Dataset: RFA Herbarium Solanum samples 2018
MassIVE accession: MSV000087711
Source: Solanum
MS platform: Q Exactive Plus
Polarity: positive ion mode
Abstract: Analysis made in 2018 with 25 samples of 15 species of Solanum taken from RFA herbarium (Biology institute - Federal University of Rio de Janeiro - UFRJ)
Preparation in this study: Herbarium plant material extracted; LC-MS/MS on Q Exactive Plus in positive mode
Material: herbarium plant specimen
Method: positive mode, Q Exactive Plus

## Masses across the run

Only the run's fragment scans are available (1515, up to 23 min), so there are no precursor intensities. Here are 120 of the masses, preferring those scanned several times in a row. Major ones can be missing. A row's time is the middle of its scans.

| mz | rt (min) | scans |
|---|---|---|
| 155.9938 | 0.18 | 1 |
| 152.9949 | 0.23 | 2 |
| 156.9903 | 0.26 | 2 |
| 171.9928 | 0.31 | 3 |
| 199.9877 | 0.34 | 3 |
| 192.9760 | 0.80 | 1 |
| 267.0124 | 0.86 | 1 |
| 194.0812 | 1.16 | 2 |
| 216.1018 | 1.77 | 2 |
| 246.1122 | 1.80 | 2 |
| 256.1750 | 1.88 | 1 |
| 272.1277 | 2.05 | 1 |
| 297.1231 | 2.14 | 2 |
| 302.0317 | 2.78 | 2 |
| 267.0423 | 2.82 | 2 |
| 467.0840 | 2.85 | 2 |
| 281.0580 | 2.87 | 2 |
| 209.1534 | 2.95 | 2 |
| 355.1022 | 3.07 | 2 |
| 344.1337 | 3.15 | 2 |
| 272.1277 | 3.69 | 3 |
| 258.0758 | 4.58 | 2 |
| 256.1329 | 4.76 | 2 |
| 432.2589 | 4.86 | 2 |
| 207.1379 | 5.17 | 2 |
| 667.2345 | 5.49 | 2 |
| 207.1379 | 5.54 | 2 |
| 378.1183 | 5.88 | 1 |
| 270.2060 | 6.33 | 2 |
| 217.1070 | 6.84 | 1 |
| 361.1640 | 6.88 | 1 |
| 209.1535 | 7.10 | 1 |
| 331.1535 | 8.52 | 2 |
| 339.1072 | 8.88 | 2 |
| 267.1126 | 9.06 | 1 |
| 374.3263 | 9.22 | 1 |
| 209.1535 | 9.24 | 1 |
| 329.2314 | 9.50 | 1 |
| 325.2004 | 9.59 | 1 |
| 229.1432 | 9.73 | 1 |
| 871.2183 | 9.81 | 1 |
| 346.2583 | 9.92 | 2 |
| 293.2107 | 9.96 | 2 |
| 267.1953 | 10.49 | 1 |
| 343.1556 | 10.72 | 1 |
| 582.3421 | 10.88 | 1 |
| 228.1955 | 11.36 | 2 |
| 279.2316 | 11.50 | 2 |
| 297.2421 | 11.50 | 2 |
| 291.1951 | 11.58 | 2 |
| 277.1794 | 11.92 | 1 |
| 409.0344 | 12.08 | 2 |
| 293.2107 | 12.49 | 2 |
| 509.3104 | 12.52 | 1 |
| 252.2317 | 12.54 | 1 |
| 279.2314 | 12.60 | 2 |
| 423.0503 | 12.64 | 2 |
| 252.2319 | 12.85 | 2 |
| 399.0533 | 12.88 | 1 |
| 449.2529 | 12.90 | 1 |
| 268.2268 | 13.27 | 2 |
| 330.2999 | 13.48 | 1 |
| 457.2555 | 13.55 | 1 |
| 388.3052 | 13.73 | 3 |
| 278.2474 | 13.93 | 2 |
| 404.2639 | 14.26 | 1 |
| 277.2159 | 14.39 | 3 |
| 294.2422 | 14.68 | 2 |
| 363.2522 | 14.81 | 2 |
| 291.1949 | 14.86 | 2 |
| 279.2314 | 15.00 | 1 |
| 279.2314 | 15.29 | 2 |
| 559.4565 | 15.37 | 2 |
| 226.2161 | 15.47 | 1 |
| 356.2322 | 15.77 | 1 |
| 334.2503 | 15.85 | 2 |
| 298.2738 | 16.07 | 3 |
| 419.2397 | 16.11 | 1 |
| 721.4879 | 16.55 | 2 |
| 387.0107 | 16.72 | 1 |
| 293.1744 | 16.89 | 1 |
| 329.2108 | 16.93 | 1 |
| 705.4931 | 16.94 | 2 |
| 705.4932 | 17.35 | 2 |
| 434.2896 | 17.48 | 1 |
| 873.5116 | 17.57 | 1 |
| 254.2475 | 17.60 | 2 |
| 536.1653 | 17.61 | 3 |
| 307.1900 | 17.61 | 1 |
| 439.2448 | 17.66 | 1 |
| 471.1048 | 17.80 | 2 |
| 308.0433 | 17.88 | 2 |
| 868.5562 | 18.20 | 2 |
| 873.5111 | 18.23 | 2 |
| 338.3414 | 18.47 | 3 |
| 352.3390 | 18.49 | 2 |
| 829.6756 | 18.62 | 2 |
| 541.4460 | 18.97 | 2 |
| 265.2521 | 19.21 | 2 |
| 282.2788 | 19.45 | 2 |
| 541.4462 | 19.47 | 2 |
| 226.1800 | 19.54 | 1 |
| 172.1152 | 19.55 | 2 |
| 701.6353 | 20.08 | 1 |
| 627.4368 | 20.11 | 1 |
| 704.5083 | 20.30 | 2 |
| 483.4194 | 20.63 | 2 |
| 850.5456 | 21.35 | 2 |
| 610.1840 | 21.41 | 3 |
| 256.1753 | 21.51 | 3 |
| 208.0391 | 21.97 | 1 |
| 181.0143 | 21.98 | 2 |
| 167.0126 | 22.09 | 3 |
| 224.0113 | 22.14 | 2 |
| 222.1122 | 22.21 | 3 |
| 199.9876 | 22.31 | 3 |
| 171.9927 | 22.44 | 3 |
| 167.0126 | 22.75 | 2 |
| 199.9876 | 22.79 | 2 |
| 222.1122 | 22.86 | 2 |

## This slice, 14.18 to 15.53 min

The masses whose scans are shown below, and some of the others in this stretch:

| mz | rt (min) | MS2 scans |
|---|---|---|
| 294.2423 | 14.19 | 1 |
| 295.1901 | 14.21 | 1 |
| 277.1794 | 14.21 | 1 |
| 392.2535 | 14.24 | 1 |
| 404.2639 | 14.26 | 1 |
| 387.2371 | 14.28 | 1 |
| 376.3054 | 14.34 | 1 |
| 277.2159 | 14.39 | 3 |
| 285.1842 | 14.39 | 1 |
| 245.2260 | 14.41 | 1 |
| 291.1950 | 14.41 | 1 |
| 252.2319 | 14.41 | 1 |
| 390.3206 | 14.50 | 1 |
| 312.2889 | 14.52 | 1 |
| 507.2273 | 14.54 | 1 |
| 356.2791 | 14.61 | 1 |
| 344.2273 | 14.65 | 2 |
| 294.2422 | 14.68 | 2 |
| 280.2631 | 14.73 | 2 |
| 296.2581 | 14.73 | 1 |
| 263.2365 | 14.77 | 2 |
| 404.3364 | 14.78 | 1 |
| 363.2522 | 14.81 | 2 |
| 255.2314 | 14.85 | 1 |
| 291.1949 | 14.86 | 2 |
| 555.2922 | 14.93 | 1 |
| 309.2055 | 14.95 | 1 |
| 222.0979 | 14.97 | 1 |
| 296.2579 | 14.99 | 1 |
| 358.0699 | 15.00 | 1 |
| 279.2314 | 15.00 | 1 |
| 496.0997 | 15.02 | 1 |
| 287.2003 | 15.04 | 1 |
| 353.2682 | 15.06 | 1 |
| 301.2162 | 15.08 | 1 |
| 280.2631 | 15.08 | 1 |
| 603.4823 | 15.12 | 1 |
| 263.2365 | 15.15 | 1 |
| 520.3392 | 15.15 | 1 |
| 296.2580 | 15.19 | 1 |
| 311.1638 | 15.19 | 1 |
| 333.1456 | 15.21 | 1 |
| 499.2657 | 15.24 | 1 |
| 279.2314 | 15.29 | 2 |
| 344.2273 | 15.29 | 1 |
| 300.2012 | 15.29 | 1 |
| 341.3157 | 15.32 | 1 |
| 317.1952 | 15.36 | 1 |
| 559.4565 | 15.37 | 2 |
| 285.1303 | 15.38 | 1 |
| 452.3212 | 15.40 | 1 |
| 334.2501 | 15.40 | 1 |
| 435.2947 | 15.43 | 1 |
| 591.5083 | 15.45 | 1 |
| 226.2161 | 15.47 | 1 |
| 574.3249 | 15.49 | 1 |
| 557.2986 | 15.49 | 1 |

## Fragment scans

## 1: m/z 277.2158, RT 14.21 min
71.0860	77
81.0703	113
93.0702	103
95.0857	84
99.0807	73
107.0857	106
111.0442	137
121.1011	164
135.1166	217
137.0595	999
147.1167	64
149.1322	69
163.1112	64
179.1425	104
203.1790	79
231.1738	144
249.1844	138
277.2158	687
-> Composition C18H29O2+; not identified further.
Peaks:
  277.2158: C18H29O2+ precursor
  249.1844: C16H25O2+
  231.1738: C16H23O+
  203.1790: C15H23+
  179.1425: C12H19O+
  163.1112: C11H15O+
  149.1322: C11H17+
  147.1167: C11H15+
  137.0595: C8H9O2+
  135.1166: C10H15+
  121.1011: C9H13+
  111.0442: C6H7O2+
  107.0857: C8H11+
  99.0807: C6H11O+
  95.0857: C7H11+
  93.0702: C7H9+
  81.0703: C6H9+
  71.0860: C5H11+

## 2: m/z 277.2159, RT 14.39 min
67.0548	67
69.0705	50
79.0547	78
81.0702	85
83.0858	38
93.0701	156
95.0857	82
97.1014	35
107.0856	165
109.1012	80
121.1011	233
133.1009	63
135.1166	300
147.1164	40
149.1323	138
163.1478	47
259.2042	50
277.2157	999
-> Composition C18H29O2+; not identified further.
Peaks:
  277.2157: C18H29O2+ precursor
  163.1478: C12H19+
  149.1323: C11H17+
  147.1164: C11H15+
  135.1166: C10H15+
  133.1009: C10H13+
  121.1011: C9H13+
  109.1012: C8H13+
  107.0856: C8H11+
  97.1014: C7H13+
  95.0857: C7H11+
  93.0701: C7H9+
  83.0858: C6H11+
  81.0702: C6H9+
  79.0547: C6H7+
  69.0705: C5H9+
  67.0548: C5H7+

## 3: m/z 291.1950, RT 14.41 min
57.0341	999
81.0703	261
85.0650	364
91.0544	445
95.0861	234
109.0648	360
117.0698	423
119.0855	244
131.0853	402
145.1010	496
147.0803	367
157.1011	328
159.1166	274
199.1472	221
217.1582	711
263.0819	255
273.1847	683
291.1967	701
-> Composition C18H27O3+; not identified further.
Peaks:
  291.1967: C18H27O3+ precursor
  273.1847: C18H25O2+
  217.1582: C15H21O+
  199.1472: C15H19+
  159.1166: C12H15+
  157.1011: C12H13+
  147.0803: C10H11O+
  145.1010: C11H13+
  131.0853: C10H11+
  119.0855: C9H11+
  117.0698: C9H9+
  109.0648: C7H9O+
  95.0861: C7H11+
  91.0544: C7H7+
  85.0650: C5H9O+
  81.0703: C6H9+
  57.0341: C3H5O+

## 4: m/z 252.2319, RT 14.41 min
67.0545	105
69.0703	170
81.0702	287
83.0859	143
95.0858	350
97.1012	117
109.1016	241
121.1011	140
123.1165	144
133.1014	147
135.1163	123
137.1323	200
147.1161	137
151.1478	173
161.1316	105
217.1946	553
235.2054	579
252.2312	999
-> C16H30NO+; most likely C16H29NO as [M+H]+. No structure assigned.
Peaks:
  252.2312: C16H30NO+ precursor
  235.2054: C16H27O+
  217.1946: C16H25+
  151.1478: C11H19+
  137.1323: C10H17+
  135.1163: C10H15+
  133.1014: C10H13+
  123.1165: C9H15+
  121.1011: C9H13+
  109.1016: C8H13+
  97.1012: C7H13+
  95.0858: C7H11+
  83.0859: C6H11+
  81.0702: C6H9+
  69.0703: C5H9+
  67.0545: C5H7+

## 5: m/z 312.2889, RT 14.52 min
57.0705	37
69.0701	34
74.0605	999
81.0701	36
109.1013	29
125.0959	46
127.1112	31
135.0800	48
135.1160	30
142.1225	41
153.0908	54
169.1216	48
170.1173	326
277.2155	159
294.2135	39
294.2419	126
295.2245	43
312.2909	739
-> Ion formula probably C19H38NO2+.
Peaks:
  312.2909: C19H38NO2+ precursor
  170.1173: C9H16NO2+
  169.1216: C10H17O2+
  153.0908: C9H13O2+
  142.1225: C8H16NO+
  135.0800: C9H11O+
  125.0959: C8H13O+
  74.0605: C3H8NO+

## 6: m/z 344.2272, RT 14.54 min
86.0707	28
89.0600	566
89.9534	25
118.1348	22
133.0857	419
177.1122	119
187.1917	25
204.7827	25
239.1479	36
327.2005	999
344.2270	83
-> Best structure, with high confidence: heptaethylene glycol, OCCOCCOCCOCCOCCOCCOCCO (C14H30O8, [M+NH4]+).
Peaks:
  344.2270: C14H34NO8+ precursor
  327.2005: C14H31O8+
  177.1122: C8H17O4+ (*CCOCCOCCOCCO)
  133.0857: C6H13O3+ (*CCOCCOCCO)
  89.0600: C4H9O2+ (*CCOCCO)
Candidates for C14H30O8 [M+NH4]+, with the chance of each:
  heptaethylene glycol, OCCOCCOCCOCCOCCOCCOCCO 0.93
  something else 0.07

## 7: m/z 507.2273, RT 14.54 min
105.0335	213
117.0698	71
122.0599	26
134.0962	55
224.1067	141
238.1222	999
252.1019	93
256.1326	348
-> [M+H]+ of Asperphenamate (C32H30N2O4); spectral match. O=C(NC(COC(=O)C(Cc1ccccc1)NC(=O)c1ccccc1)Cc1ccccc1)c1ccccc1.
Peaks:
  256.1326: C16H18NO2+
  252.1019: C16H14NO2+
  238.1222: C16H16NO+ (*CC(Cc1ccccc1)NC(=O)c1ccccc1)
  224.1067: C15H14NO+ (*C(Cc1ccccc1)NC(=O)c1ccccc1)
  134.0962: C9H12N+
  117.0698: C9H9+
  105.0335: C7H5O+ benzoyl

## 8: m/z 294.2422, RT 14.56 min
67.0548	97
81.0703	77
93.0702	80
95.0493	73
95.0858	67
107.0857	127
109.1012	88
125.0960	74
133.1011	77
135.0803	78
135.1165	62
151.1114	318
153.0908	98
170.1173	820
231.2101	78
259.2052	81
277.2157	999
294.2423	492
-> Composition C18H32NO2+; not identified further.
Peaks:
  294.2423: C18H32NO2+ precursor
  277.2157: C18H29O2+
  259.2052: C18H27O+
  231.2101: C17H27+
  170.1173: C9H16NO2+
  153.0908: C9H13O2+
  151.1114: C10H15O+
  135.1165: C10H15+
  135.0803: C9H11O+
  133.1011: C10H13+
  125.0960: C8H13O+
  109.1012: C8H13+
  107.0857: C8H11+
  95.0858: C7H11+
  95.0493: C6H7O+
  93.0702: C7H9+
  81.0703: C6H9+
  67.0548: C5H7+

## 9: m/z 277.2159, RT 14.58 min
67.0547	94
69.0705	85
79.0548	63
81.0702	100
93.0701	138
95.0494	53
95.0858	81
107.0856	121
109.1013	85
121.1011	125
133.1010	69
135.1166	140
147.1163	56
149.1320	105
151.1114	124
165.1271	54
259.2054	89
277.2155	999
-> Composition C18H29O2+; not identified further. Likely class: Fatty Acyls.
Peaks:
  277.2155: C18H29O2+ precursor
  259.2054: C18H27O+
  165.1271: C11H17O+
  151.1114: C10H15O+
  149.1320: C11H17+
  147.1163: C11H15+
  135.1166: C10H15+
  133.1010: C10H13+
  121.1011: C9H13+
  109.1013: C8H13+
  107.0856: C8H11+
  95.0858: C7H11+
  95.0494: C6H7O+
  93.0701: C7H9+
  81.0702: C6H9+
  79.0548: C6H7+
  69.0705: C5H9+
  67.0547: C5H7+

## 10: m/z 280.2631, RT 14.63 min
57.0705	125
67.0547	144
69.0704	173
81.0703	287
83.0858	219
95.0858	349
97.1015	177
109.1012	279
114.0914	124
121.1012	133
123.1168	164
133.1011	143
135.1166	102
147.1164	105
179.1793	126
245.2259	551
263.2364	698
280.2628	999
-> Composition C18H34NO+; not identified further.
Peaks:
  280.2628: C18H34NO+ precursor
  263.2364: C18H31O+
  245.2259: C18H29+
  179.1793: C13H23+
  147.1164: C11H15+
  135.1166: C10H15+
  133.1011: C10H13+
  123.1168: C9H15+
  121.1012: C9H13+
  114.0914: C6H12NO+
  109.1012: C8H13+
  97.1015: C7H13+
  95.0858: C7H11+
  83.0858: C6H11+
  81.0703: C6H9+
  69.0704: C5H9+
  67.0547: C5H7+
  57.0705: C4H9+

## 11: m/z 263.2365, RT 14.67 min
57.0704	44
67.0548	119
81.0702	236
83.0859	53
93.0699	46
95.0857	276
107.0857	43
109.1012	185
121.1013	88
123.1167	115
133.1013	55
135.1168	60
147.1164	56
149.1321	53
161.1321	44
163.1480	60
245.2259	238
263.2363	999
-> Composition C18H31O+; not identified further.
Peaks:
  263.2363: C18H31O+ precursor
  245.2259: C18H29+
  163.1480: C12H19+
  161.1321: C12H17+
  149.1321: C11H17+
  147.1164: C11H15+
  135.1168: C10H15+
  133.1013: C10H13+
  123.1167: C9H15+
  121.1013: C9H13+
  109.1012: C8H13+
  107.0857: C8H11+
  95.0857: C7H11+
  93.0699: C7H9+
  83.0859: C6H11+
  81.0702: C6H9+
  67.0548: C5H7+
  57.0704: C4H9+

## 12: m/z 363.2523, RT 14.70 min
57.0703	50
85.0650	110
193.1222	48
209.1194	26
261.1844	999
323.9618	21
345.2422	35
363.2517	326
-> Composition C22H35O4+; not identified further.
Peaks:
  363.2517: C22H35O4+ precursor
  261.1844: C17H25O2+
  193.1222: C12H17O2+
  85.0650: C5H9O+
  57.0703: C4H9+

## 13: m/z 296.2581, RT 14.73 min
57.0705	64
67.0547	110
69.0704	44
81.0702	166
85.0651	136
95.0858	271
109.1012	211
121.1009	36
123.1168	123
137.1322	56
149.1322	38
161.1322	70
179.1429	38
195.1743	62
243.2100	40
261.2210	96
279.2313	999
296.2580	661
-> Composition C18H34NO2+; not identified further.
Peaks:
  296.2580: C18H34NO2+ precursor
  279.2313: C18H31O2+
  261.2210: C18H29O+
  195.1743: C13H23O+
  161.1322: C12H17+
  137.1322: C10H17+
  123.1168: C9H15+
  109.1012: C8H13+
  95.0858: C7H11+
  85.0651: C5H9O+
  81.0702: C6H9+
  69.0704: C5H9+
  67.0547: C5H7+
  57.0705: C4H9+

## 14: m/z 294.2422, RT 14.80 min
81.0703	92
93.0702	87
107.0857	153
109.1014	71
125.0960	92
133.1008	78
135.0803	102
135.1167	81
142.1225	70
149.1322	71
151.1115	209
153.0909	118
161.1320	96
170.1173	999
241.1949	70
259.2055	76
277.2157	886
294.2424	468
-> Composition C18H32NO2+; not identified further.
Peaks:
  294.2424: C18H32NO2+ precursor
  277.2157: C18H29O2+
  259.2055: C18H27O+
  241.1949: C18H25+
  170.1173: C9H16NO2+
  161.1320: C12H17+
  153.0909: C9H13O2+
  151.1115: C10H15O+
  149.1322: C11H17+
  142.1225: C8H16NO+
  135.1167: C10H15+
  135.0803: C9H11O+
  133.1008: C10H13+
  125.0960: C8H13O+
  109.1014: C8H13+
  107.0857: C8H11+
  93.0702: C7H9+
  81.0703: C6H9+

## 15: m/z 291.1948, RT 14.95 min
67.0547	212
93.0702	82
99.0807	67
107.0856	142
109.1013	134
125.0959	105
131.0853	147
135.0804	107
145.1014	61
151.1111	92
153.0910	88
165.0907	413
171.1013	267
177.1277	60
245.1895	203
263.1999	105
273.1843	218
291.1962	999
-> Composition C18H27O3+; not identified further.
Peaks:
  291.1962: C18H27O3+ precursor
  273.1843: C18H25O2+
  263.1999: C17H27O2+
  245.1895: C17H25O+
  177.1277: C12H17O+
  171.1013: C9H15O3+
  165.0907: C10H13O2+
  153.0910: C9H13O2+
  151.1111: C10H15O+
  145.1014: C11H13+
  135.0804: C9H11O+
  131.0853: C10H11+
  125.0959: C8H13O+
  109.1013: C8H13+
  107.0856: C8H11+
  99.0807: C6H11O+
  93.0702: C7H9+
  67.0547: C5H7+

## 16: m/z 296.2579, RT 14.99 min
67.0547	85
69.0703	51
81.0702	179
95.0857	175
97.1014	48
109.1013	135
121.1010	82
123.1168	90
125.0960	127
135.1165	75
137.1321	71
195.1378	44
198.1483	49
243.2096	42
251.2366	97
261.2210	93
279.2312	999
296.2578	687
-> Composition C18H34NO2+; not identified further.
Peaks:
  296.2578: C18H34NO2+ precursor
  279.2312: C18H31O2+
  261.2210: C18H29O+
  251.2366: C17H31O+
  198.1483: C11H20NO2+
  195.1378: C12H19O2+
  137.1321: C10H17+
  135.1165: C10H15+
  125.0960: C8H13O+
  123.1168: C9H15+
  121.1010: C9H13+
  109.1013: C8H13+
  97.1014: C7H13+
  95.0857: C7H11+
  81.0702: C6H9+
  69.0703: C5H9+
  67.0547: C5H7+

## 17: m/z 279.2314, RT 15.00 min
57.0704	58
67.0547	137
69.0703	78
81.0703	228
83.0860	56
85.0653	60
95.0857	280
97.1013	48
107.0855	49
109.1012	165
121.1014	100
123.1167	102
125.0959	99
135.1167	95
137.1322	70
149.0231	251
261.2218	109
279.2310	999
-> Composition C18H31O2+; not identified further. Likely class: Fatty Acyls.
Peaks:
  279.2310: C18H31O2+ precursor
  261.2218: C18H29O+
  137.1322: C10H17+
  135.1167: C10H15+
  125.0959: C8H13O+
  123.1167: C9H15+
  121.1014: C9H13+
  109.1012: C8H13+
  107.0855: C8H11+
  97.1013: C7H13+
  95.0857: C7H11+
  85.0653: C5H9O+
  83.0860: C6H11+
  81.0703: C6H9+
  69.0703: C5H9+
  67.0547: C5H7+
  57.0704: C4H9+

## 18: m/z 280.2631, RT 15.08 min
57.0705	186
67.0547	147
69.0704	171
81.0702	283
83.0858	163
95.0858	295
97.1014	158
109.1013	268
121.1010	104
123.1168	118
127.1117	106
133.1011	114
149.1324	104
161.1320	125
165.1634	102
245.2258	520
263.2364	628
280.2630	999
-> Composition C18H34NO+; not identified further.
Peaks:
  280.2630: C18H34NO+ precursor
  263.2364: C18H31O+
  245.2258: C18H29+
  165.1634: C12H21+
  149.1324: C11H17+
  133.1011: C10H13+
  127.1117: C8H15O+
  123.1168: C9H15+
  121.1010: C9H13+
  109.1013: C8H13+
  97.1014: C7H13+
  95.0858: C7H11+
  83.0858: C6H11+
  81.0702: C6H9+
  69.0704: C5H9+
  67.0547: C5H7+
  57.0705: C4H9+

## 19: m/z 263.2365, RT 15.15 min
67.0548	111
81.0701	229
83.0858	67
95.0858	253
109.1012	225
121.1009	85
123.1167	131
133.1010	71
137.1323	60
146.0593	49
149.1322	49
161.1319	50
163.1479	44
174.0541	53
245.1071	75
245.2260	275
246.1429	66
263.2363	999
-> Composition C18H31O+; not identified further.
Peaks:
  263.2363: C18H31O+ precursor
  245.2260: C18H29+
  163.1479: C12H19+
  161.1319: C12H17+
  149.1322: C11H17+
  137.1323: C10H17+
  133.1010: C10H13+
  123.1167: C9H15+
  121.1009: C9H13+
  109.1012: C8H13+
  95.0858: C7H11+
  83.0858: C6H11+
  81.0701: C6H9+
  67.0548: C5H7+

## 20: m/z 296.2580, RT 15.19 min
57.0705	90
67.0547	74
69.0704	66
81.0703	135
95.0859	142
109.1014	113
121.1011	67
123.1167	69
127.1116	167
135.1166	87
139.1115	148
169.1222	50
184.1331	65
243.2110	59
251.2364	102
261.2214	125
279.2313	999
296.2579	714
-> Composition C18H34NO2+; not identified further.
Peaks:
  296.2579: C18H34NO2+ precursor
  279.2313: C18H31O2+
  261.2214: C18H29O+
  251.2364: C17H31O+
  243.2110: C18H27+
  184.1331: C10H18NO2+
  169.1222: C10H17O2+
  139.1115: C9H15O+
  135.1166: C10H15+
  127.1116: C8H15O+
  123.1167: C9H15+
  121.1011: C9H13+
  109.1014: C8H13+
  95.0859: C7H11+
  81.0703: C6H9+
  69.0704: C5H9+
  67.0547: C5H7+
  57.0705: C4H9+

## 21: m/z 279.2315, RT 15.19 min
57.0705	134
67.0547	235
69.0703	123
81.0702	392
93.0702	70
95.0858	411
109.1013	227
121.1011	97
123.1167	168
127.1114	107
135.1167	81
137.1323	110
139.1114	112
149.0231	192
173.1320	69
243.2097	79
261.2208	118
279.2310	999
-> Composition C18H31O2+; not identified further.
Peaks:
  279.2310: C18H31O2+ precursor
  261.2208: C18H29O+
  243.2097: C18H27+
  139.1114: C9H15O+
  137.1323: C10H17+
  135.1167: C10H15+
  127.1114: C8H15O+
  123.1167: C9H15+
  121.1011: C9H13+
  109.1013: C8H13+
  95.0858: C7H11+
  93.0702: C7H9+
  81.0702: C6H9+
  69.0703: C5H9+
  67.0547: C5H7+
  57.0705: C4H9+

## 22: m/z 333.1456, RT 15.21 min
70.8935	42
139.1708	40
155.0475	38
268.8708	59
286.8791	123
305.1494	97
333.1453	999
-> Composition C20H22NaO3+; not identified further. Another ion of the same compound would help confirm this.

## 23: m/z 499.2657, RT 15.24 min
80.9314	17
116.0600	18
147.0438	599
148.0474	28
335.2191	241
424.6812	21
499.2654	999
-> Ion formula probably C27H40NaO7+.
Peaks:
  499.2654: C27H40NaO7+ precursor
  335.2191: C18H32NaO4+
  147.0438: C9H7O2+

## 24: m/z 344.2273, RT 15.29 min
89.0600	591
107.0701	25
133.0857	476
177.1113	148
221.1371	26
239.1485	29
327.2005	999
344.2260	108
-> Best structure, with high confidence: heptaethylene glycol, OCCOCCOCCOCCOCCOCCOCCO (C14H30O8, [M+NH4]+).
Peaks:
  344.2260: C14H34NO8+ precursor
  327.2005: C14H31O8+
  177.1113: C8H17O4+ (*CCOCCOCCOCCO)
  133.0857: C6H13O3+ (*CCOCCOCCO)
  89.0600: C4H9O2+ (*CCOCCO)
Candidates for C14H30O8 [M+NH4]+, with the chance of each:
  heptaethylene glycol, OCCOCCOCCOCCOCCOCCOCCO 0.94
  something else 0.06

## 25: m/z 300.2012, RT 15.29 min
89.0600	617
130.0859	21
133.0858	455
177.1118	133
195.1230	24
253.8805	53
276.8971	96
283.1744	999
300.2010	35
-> Best structure, with high confidence: Hexaethylene glycol, OCCOCCOCCOCCOCCOCCO (C12H26O7, [M+NH4]+).
Peaks:
  300.2010: C12H30NO7+ precursor
  283.1744: C12H27O7+
  133.0858: C6H13O3+ (*CCOCCOCCO)
  89.0600: C4H9O2+ (*CCOCCO)
Candidates for C12H26O7 [M+NH4]+, with the chance of each:
  Hexaethylene glycol, OCCOCCOCCOCCOCCOCCO 0.93
  something else 0.07

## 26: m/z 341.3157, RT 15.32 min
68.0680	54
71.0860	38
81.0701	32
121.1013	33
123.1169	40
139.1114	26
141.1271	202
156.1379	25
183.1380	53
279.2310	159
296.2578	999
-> Precursor loses C2H7N to 296.2578. Candidate ion formulas, none certain: C20H41N2O2+ 0.88. Top candidate: [M+H]+ of C20H40N2O2. If C20H41N2O2+: peaks explained: 296.2578 C18H34NO2+, 183.1380 C11H19O2+, 141.1271 C9H17O+.

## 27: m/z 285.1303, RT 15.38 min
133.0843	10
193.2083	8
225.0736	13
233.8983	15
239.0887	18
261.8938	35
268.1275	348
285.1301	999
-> C18H21OS+; most likely C18H20OS as [M+H]+. No structure assigned.
Peaks:
  285.1301: C18H21OS+ precursor
  268.1275: C18H20S+•
  239.0887: C16H15S+

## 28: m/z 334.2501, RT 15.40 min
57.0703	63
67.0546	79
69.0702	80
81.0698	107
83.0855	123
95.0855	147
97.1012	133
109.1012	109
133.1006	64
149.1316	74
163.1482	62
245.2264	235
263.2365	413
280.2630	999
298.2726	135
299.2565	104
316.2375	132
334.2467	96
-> Precursor loses HCl to 298.2726. Small ions: 163.1482 C12H19+, 109.1012 C8H13+, 97.1012 C7H13+, 95.0855 C7H11+, 83.0855 C6H11+, 81.0698 C6H9+, 69.0702 C5H9+, 67.0546 C5H7+.

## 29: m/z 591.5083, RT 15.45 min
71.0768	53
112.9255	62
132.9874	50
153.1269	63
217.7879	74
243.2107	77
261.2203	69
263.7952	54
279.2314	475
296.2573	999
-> Ion formula probably C36H67N2O4+. Another ion of the same compound would help confirm this.
Peaks:
  296.2573: C18H34NO2+
  279.2314: C18H31O2+
  261.2203: C18H29O+
  243.2107: C18H27+
  153.1269: C10H17O+

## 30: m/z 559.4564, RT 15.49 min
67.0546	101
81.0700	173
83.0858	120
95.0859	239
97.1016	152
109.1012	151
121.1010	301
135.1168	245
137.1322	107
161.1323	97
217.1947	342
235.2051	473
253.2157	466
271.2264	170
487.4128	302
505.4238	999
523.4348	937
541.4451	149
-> C32H63O7+; most likely C32H62O7 as [M+H]+. No structure assigned.
Peaks:
  541.4451: C32H61O6+
  523.4348: C32H59O5+
  505.4238: C32H57O4+
  271.2264: C16H31O3+
  253.2157: C16H29O2+
  235.2051: C16H27O+
  217.1947: C16H25+
  161.1323: C12H17+
  137.1322: C10H17+
  135.1168: C10H15+
  121.1010: C9H13+
  109.1012: C8H13+
  97.1016: C7H13+
  95.0859: C7H11+
  83.0858: C6H11+
  81.0700: C6H9+
  67.0546: C5H7+
Candidates for C32H62O7 [M+H]+, with the chance of each:
  O=C(O)CCCCCCCCC(O)CCCCCCOC(=O)CCCCCCCCC(O)CCCCCCO 0.10
  O=C(O)CCCCCCCCC(CCCCCCO)OC(=O)CCCCCCCCC(O)CCCCCCO 0.06
  something else 0.84

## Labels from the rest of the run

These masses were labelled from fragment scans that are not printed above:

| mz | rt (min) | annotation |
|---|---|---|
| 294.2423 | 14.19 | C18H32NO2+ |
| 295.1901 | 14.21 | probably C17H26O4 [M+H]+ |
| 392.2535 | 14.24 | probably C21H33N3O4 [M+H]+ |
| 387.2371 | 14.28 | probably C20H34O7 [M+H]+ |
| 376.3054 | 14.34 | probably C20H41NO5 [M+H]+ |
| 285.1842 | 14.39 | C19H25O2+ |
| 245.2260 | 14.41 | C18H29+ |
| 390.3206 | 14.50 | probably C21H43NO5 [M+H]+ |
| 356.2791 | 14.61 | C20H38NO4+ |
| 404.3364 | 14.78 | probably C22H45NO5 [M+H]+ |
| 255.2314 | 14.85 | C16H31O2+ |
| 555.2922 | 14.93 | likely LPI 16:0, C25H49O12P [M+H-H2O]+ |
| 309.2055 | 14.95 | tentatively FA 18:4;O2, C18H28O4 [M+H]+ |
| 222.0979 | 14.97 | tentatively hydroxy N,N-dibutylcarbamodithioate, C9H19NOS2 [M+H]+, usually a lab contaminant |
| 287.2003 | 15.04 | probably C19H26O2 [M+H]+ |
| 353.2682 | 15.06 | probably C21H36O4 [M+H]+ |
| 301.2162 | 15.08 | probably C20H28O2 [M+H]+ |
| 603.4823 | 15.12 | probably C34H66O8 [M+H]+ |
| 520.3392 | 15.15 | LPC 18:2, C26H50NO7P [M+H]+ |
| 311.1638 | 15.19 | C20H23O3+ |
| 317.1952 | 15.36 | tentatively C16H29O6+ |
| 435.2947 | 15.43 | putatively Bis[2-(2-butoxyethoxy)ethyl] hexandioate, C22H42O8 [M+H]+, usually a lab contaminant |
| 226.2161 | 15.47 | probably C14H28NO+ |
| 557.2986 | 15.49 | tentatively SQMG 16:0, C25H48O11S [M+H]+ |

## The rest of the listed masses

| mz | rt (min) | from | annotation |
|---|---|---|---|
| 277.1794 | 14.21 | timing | probably [M+H-H2O]+ of the molecule that gives 295.1901 (C17H26O4) |
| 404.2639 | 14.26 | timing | probably [M+NH4]+ of the molecule that gives 387.2371 (C20H34O7) |
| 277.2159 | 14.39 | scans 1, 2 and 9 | C18H29O2+ |
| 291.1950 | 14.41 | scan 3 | C18H27O3+ |
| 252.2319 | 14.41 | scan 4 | probably C16H29NO [M+H]+ |
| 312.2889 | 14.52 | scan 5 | tentatively C19H38NO2+ |
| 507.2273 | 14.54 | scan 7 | putatively Asperphenamate, C32H30N2O4 [M+H]+ |
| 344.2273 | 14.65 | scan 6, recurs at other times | heptaethylene glycol, C14H30O8 [M+NH4]+, usually a lab contaminant (perhaps background, or a peak's tail) |
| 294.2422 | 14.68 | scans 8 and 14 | C18H32NO2+ |
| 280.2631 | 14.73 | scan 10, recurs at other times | C18H34NO+ (perhaps background, or a peak's tail) |
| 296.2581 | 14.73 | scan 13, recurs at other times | C18H34NO2+ (perhaps background, or a peak's tail) |
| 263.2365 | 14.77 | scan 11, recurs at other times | C18H31O+ (perhaps background, or a peak's tail) |
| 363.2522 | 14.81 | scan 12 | C22H35O4+ |
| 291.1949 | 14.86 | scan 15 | C18H27O3+ |
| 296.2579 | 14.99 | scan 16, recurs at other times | C18H34NO2+ (perhaps background, or a peak's tail) |
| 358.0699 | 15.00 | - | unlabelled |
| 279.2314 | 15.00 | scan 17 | C18H31O2+ |
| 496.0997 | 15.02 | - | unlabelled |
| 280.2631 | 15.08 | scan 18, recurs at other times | C18H34NO+ (perhaps background, or a peak's tail) |
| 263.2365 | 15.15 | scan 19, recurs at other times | C18H31O+ (perhaps background, or a peak's tail) |
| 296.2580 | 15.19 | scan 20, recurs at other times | C18H34NO2+ (perhaps background, or a peak's tail) |
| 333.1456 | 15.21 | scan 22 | probably C20H22NaO3+ |
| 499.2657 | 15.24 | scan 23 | tentatively C27H40NaO7+ |
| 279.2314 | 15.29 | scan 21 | C18H31O2+ |
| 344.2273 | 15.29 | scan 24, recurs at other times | heptaethylene glycol, C14H30O8 [M+NH4]+, usually a lab contaminant (perhaps background, or a peak's tail) |
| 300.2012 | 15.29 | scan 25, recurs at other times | Hexaethylene glycol, C12H26O7 [M+NH4]+, usually a lab contaminant (perhaps background, or a peak's tail) |
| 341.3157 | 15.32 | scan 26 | unlabelled |
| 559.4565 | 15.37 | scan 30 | probably C32H62O7 [M+H]+ |
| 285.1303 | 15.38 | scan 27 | probably C18H20OS [M+H]+ |
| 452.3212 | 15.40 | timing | probably [M+NH4]+ of the molecule that gives 435.2947 (putatively Bis[2-(2-butoxyethoxy)ethyl] hexandioate), usually a lab contaminant |
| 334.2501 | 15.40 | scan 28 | unlabelled |
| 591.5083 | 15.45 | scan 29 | tentatively C36H67N2O4+ |
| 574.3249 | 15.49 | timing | probably [M+NH4]+ of the molecule that gives 557.2986 (tentatively SQMG 16:0) |

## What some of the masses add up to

- At 14.21 min, 2 masses probably come from one molecule, C17H26O4: 295.1901 [M+H]+ and 277.1794 [M+H-H2O]+.
- At 14.28 min, 2 masses probably come from one molecule, C20H34O7: 387.2371 [M+H]+ and 404.2639 [M+NH4]+.
- At 15.43 min, 2 masses probably come from one molecule, putatively Bis[2-(2-butoxyethoxy)ethyl] hexandioate (C22H42O8), usually a lab contaminant: 435.2947 [M+H]+ and 452.3212 [M+NH4]+.
- At 15.49 min, 2 masses probably come from one molecule, tentatively SQMG 16:0 (C25H48O11S): 557.2986 [M+H]+ and 574.3249 [M+NH4]+.